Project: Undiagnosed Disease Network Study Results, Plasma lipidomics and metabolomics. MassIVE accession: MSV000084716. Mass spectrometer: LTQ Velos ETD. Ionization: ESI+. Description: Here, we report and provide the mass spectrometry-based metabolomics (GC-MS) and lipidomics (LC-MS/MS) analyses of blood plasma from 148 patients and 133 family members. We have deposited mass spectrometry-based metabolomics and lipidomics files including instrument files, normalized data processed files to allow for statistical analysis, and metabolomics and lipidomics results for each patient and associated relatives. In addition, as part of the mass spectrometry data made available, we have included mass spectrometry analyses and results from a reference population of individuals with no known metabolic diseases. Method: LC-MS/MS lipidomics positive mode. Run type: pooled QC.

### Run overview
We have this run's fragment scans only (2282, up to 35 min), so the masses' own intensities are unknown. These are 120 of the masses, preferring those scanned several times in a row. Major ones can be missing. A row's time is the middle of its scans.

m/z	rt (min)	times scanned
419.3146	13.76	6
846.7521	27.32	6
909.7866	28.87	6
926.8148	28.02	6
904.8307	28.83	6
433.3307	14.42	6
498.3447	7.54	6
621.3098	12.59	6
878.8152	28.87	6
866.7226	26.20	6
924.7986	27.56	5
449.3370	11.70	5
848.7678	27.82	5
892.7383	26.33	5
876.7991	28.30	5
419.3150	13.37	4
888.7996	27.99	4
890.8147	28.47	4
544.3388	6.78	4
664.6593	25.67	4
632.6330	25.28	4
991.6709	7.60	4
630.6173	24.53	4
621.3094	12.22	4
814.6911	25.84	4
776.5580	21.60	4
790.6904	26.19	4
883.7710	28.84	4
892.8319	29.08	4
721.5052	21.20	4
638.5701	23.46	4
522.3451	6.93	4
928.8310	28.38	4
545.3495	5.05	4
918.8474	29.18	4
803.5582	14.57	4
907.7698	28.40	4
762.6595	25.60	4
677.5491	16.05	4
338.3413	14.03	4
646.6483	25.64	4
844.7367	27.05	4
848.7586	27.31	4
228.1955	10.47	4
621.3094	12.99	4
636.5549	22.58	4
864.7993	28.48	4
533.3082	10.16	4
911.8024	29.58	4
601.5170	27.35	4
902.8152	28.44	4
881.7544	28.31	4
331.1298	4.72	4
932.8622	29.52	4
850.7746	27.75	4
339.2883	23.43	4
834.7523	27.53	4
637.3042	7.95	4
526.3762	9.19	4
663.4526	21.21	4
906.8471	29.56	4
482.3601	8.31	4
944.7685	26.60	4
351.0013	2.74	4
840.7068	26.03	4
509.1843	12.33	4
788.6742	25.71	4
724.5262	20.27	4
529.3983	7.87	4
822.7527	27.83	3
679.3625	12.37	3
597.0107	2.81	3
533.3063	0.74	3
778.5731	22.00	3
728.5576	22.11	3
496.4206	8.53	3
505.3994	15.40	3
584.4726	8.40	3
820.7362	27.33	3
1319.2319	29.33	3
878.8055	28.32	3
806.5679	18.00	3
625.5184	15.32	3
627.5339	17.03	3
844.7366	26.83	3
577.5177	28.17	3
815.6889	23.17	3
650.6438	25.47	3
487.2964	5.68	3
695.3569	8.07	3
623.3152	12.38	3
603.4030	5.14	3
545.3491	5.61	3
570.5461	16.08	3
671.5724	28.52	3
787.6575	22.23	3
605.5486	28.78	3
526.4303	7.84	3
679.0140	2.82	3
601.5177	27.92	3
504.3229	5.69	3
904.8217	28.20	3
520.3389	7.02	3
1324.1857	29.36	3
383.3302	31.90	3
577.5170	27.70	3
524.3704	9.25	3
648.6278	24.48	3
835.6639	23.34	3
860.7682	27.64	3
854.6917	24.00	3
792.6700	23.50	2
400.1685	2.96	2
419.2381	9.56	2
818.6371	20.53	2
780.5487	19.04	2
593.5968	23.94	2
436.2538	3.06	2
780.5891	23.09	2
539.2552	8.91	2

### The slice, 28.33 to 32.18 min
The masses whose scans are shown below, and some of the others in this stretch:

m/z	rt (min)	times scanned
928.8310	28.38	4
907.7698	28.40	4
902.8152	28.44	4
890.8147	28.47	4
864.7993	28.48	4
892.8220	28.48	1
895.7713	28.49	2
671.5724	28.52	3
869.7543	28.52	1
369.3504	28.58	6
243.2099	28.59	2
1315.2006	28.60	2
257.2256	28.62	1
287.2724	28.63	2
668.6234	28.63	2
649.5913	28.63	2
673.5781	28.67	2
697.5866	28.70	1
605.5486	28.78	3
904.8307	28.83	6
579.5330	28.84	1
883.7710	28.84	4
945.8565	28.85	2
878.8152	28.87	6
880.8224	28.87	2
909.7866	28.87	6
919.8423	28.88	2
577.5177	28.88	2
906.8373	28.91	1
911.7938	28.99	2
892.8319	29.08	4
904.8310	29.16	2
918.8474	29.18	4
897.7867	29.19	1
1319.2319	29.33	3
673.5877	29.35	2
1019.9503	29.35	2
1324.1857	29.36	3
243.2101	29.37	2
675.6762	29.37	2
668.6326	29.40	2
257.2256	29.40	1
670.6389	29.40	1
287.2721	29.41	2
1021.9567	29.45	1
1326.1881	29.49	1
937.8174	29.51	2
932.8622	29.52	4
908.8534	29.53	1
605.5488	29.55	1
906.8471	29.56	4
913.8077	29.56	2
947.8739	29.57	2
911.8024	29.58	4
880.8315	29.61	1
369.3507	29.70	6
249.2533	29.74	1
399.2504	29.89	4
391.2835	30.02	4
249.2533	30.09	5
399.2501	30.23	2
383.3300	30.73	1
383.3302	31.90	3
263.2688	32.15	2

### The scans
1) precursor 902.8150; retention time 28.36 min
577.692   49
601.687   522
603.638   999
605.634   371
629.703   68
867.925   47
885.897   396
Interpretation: Composition C57H108NO6+; not identified further. This scan alone may not settle the call.

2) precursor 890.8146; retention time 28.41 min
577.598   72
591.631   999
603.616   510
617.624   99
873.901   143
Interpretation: Composition C56H108NO6+; not identified further. Estimated probability 0.98. Class: Glycerolipids. This scan alone may not settle the call.

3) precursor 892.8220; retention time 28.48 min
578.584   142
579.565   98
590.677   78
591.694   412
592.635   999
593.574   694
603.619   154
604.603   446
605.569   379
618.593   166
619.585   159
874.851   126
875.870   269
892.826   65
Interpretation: Best ion formula, uncertain: C56H108NO6+. What was isolated is the M+2 isotope of that ion.

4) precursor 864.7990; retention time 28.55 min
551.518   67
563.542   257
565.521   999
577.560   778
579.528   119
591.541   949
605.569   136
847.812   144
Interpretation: Composition C54H106NO6+; not identified further. This scan alone may not settle the call.

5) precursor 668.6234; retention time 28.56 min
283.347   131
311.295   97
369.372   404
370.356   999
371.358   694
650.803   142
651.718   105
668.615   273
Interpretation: Best ion formula, uncertain: C45H80NO2+. What was isolated is the M+2 isotope of that ion.

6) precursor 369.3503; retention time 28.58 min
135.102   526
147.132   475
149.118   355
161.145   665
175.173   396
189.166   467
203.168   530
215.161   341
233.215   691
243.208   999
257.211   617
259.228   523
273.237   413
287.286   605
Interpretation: Composition C27H45+; not identified further. This scan alone may not settle the call. Some main peaks are unassigned, so the spectrum may be mixed.

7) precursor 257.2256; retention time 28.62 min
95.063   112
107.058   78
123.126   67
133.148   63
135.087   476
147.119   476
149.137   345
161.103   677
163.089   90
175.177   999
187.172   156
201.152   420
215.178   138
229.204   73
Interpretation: Losses from the precursor: C3H6 to 215.178. Composition C19H29+; not identified further. This scan alone may not settle the call. Some main peaks are unassigned, so the spectrum may be mixed.

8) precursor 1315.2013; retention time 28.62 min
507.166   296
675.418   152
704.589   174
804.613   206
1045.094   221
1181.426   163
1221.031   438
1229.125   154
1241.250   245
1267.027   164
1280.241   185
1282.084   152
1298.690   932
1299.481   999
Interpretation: Best ion formula, uncertain: C90H156NO4+. This ion alone may not settle the call. Some main peaks are unassigned, so the spectrum may be mixed.

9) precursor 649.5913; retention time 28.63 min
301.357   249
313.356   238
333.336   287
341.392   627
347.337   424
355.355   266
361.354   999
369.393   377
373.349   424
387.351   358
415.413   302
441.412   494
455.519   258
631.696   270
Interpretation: Best ion formula, uncertain: C45H77O2+. This scan alone may not settle the call.

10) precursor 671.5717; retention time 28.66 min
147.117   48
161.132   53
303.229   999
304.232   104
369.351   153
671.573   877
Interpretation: A weak lead: CE 18:2, C45H76O2, [M+Na]+. Estimated probability 0.58.

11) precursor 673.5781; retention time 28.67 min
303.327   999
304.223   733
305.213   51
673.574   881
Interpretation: Best ion formula, uncertain: C45H76NaO2+. What was isolated is the M+2 isotope of that ion.

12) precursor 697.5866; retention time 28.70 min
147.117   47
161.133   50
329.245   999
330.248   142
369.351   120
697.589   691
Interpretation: Ion C47H78NaO2+, likely [M+Na]+ of C47H78O2; structure open. Estimated probability 0.95. Class: Steroids and steroid derivatives.

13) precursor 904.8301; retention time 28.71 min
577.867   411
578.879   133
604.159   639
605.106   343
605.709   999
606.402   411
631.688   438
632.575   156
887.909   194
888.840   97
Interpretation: Best ion formula, uncertain: C57H110NO6+. Some main peaks are unassigned, so the spectrum may be mixed.

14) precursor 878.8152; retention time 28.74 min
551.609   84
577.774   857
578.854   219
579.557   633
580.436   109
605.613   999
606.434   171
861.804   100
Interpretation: Best ion formula, uncertain: C55H108NO6+.

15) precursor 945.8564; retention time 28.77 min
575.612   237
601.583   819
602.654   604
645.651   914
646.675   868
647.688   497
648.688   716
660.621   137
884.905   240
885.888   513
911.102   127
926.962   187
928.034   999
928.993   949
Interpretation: Best ion formula, uncertain: C59H113N2O6+. This ion alone may not settle the call.

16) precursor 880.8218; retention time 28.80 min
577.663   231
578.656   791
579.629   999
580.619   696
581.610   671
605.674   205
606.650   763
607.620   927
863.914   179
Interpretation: Best ion formula, uncertain: C55H108NO6+. What was isolated is the M+2 isotope of that ion.

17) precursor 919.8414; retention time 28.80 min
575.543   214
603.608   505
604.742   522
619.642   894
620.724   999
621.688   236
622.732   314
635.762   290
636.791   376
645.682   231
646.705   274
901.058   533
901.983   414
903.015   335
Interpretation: Best ion formula, uncertain: C57H111N2O6+. This ion alone may not settle the call.

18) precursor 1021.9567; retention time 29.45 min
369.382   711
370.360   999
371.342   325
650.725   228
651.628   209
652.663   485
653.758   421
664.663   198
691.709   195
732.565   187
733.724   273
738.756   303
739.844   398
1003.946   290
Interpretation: Losses from the precursor: H2O to 1003.946. Best ion formula, uncertain: C72H123O2+. What was isolated is the M+2 isotope of that ion.

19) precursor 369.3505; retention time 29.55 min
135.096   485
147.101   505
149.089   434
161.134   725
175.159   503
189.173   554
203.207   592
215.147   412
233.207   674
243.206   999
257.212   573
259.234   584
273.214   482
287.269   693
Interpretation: No formula scored well. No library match.

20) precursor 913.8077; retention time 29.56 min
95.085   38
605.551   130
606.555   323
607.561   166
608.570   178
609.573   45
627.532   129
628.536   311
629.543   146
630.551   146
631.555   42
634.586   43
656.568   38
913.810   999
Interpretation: Best ion formula, uncertain: C57H108NaO6+.

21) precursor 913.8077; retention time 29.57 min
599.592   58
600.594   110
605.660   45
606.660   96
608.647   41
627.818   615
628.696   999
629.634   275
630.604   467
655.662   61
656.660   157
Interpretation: Best ion formula, uncertain: C57H108NaO6+. What was isolated is the M+2 isotope of that ion.

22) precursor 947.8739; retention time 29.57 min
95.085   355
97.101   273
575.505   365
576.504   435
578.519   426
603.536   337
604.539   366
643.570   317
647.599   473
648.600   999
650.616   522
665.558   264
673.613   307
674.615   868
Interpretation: Small ions: 97.101 C7H13+, 95.085 C7H11+. No formula scored well. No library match.

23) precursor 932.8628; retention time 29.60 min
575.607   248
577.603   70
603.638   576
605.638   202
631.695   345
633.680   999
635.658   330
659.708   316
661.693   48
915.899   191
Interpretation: Best ion formula, uncertain: C59H114NO6+. Estimated probability 0.85. Class: Glycerolipids.

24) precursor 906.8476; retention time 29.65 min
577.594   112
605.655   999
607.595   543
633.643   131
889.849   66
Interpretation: Best ion formula, uncertain: C57H112NO6+. This scan alone may not settle the call.

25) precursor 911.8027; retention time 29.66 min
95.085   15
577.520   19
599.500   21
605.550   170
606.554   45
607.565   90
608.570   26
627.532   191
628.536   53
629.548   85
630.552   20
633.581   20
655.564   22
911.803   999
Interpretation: Ion C57H108NaO6+, likely [M+Na]+ of C57H108O6; structure open. Estimated probability 0.87. Class: Glycerolipids.

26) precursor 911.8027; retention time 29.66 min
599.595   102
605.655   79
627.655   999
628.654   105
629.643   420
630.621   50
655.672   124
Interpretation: Composition C57H108NaO6+; not identified further. This scan alone may not settle the call.

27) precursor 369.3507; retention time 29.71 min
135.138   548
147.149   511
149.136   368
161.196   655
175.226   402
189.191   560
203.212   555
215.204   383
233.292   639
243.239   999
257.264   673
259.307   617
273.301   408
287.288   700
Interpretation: Composition C27H45+; not identified further. This scan alone may not settle the call. Some main peaks are unassigned, so the spectrum may be mixed.

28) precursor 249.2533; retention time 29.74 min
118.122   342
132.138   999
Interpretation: Small ions: 132.138 C7H18NO+, 118.122 C6H16NO+. No formula scored well. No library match.

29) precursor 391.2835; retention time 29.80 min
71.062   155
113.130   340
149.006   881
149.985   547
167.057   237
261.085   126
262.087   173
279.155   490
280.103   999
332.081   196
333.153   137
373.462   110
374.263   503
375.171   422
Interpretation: Best ion formula, uncertain: C24H39O4+. This scan alone may not settle the call. Some main peaks are unassigned, so the spectrum may be mixed.

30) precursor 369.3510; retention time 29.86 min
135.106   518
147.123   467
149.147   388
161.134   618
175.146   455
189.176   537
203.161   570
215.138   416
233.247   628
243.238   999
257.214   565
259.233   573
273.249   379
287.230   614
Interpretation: Best ion formula, uncertain: C27H45+. This scan alone may not settle the call. Some main peaks are unassigned, so the spectrum may be mixed.

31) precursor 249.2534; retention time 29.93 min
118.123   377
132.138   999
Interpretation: Small ions: 132.138 C7H18NO+, 118.123 C6H16NO+. No formula scored well. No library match.

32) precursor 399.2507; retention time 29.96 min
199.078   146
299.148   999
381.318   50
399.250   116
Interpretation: Composition C18H40O7P+; not identified further. This scan alone may not settle the call. Some main peaks are unassigned, so the spectrum may be mixed.

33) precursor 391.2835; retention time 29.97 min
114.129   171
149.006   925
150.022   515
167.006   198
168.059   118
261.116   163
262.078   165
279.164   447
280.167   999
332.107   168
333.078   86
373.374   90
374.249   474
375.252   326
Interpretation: Ion C24H39O4+, likely [M+H]+ of C24H38O4; structure open. Some main peaks are unassigned, so the spectrum may be mixed.

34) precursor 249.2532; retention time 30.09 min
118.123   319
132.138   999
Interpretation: Small ions: 132.138 C7H18NO+, 118.123 C6H16NO+. No formula scored well. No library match.

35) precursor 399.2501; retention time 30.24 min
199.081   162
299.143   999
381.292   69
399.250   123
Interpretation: Composition C18H40O7P+; not identified further. This scan alone may not settle the call. Some main peaks are unassigned, so the spectrum may be mixed.

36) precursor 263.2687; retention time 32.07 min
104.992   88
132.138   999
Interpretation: Best ion formula, uncertain: C14H35N2O2+. Estimated probability 0.74.

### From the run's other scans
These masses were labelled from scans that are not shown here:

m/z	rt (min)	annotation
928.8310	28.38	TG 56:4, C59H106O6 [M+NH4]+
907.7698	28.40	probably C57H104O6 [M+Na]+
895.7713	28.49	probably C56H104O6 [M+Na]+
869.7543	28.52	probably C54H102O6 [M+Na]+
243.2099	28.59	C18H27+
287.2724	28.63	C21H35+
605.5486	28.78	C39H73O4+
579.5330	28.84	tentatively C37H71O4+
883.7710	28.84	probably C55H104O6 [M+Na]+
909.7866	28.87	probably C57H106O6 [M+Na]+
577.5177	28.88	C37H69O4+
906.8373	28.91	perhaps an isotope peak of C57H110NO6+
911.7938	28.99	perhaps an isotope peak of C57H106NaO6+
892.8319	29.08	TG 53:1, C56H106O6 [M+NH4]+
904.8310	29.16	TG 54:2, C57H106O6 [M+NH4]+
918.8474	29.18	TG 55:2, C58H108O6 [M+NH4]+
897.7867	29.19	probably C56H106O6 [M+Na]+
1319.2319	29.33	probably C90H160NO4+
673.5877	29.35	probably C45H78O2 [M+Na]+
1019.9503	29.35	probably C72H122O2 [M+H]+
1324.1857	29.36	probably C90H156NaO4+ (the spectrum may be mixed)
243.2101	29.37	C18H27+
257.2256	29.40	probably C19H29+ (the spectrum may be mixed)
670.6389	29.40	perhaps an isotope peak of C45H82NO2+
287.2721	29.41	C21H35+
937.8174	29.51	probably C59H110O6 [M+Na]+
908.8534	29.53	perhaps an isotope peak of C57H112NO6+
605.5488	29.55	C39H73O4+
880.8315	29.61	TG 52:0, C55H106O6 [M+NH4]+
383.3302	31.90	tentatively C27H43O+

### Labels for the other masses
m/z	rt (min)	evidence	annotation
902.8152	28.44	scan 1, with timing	probably [M+NH4]+ of the molecule that gives 907.7698 (C57H104O6)
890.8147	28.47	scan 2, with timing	probably [M+NH4]+ of the molecule that gives 895.7713 (C56H104O6)
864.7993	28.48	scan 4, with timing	probably [M+NH4]+ of the molecule that gives 869.7543 (C54H102O6)
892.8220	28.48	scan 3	perhaps an isotope peak of C56H108NO6+
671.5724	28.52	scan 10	tentatively CE 18:2, C45H76O2 [M+Na]+
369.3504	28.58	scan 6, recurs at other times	probably C27H45+ (the spectrum may be mixed) (perhaps background, or a peak's tail)
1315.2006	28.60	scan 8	tentatively C90H156NO4+ (the spectrum may be mixed)
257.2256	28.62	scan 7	probably C19H29+ (the spectrum may be mixed)
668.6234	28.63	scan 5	perhaps an isotope peak of C45H80NO2+
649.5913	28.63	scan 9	tentatively C45H77O2+
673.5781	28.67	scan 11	perhaps an isotope peak of C45H76NaO2+
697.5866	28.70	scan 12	probably C47H78O2 [M+Na]+
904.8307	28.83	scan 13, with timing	probably [M+NH4]+ of the molecule that gives 909.7866 (C57H106O6)
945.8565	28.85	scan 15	tentatively C59H113N2O6+
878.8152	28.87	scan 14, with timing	probably [M+NH4]+ of the molecule that gives 883.7710 (C55H104O6)
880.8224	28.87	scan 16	perhaps an isotope peak of C55H108NO6+
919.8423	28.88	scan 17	tentatively C57H111N2O6+
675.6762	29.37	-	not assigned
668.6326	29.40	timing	probably [M+NH4]+ of the molecule that gives 673.5877 (C45H78O2)
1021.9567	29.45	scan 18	perhaps an isotope peak of C72H123O2+
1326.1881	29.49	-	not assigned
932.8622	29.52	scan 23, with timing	probably [M+NH4]+ of the molecule that gives 937.8174 (C59H110O6)
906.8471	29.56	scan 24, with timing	probably [M+NH4]+ of the molecule that gives 911.8024 (C57H108O6)
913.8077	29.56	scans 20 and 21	perhaps an isotope peak of C57H108NaO6+
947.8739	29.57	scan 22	not assigned
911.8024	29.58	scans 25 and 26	probably C57H108O6 [M+Na]+
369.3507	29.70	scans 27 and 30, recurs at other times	probably C27H45+ (the spectrum may be mixed) (perhaps background, or a peak's tail)
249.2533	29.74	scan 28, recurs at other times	not assigned (perhaps background, or a peak's tail)
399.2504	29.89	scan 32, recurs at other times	probably C18H40O7P+ (the spectrum may be mixed) (perhaps background, or a peak's tail)
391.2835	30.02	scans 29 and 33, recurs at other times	probably C24H38O4 [M+H]+ (the spectrum may be mixed) (perhaps background, or a peak's tail)
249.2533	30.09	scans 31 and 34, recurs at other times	not assigned (perhaps background, or a peak's tail)
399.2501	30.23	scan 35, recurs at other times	probably C18H40O7P+ (the spectrum may be mixed) (perhaps background, or a peak's tail)
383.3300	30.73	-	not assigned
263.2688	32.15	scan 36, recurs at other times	tentatively C14H35N2O2+ (perhaps background, or a peak's tail)

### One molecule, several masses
- At 28.40 min, 2 masses probably come from one molecule, C57H104O6: 907.7698 [M+Na]+ and 902.8152 [M+NH4]+.
- At 28.49 min, 2 masses probably come from one molecule, C56H104O6: 895.7713 [M+Na]+ and 890.8147 [M+NH4]+.
- At 28.52 min, 2 masses probably come from one molecule, C54H102O6: 869.7543 [M+Na]+ and 864.7993 [M+NH4]+.
- At 28.84 min, 2 masses probably come from one molecule, C55H104O6: 883.7710 [M+Na]+ and 878.8152 [M+NH4]+.
- At 28.87 min, 2 masses probably come from one molecule, C57H106O6: 909.7866 [M+Na]+ and 904.8307 [M+NH4]+.
- At 29.35 min, 2 masses probably come from one molecule, C45H78O2: 673.5877 [M+Na]+ and 668.6326 [M+NH4]+.
- At 29.51 min, 2 masses probably come from one molecule, C59H110O6: 937.8174 [M+Na]+ and 932.8622 [M+NH4]+.
- At 29.58 min, 2 masses probably come from one molecule, C57H108O6: 911.8024 [M+Na]+ and 906.8471 [M+NH4]+.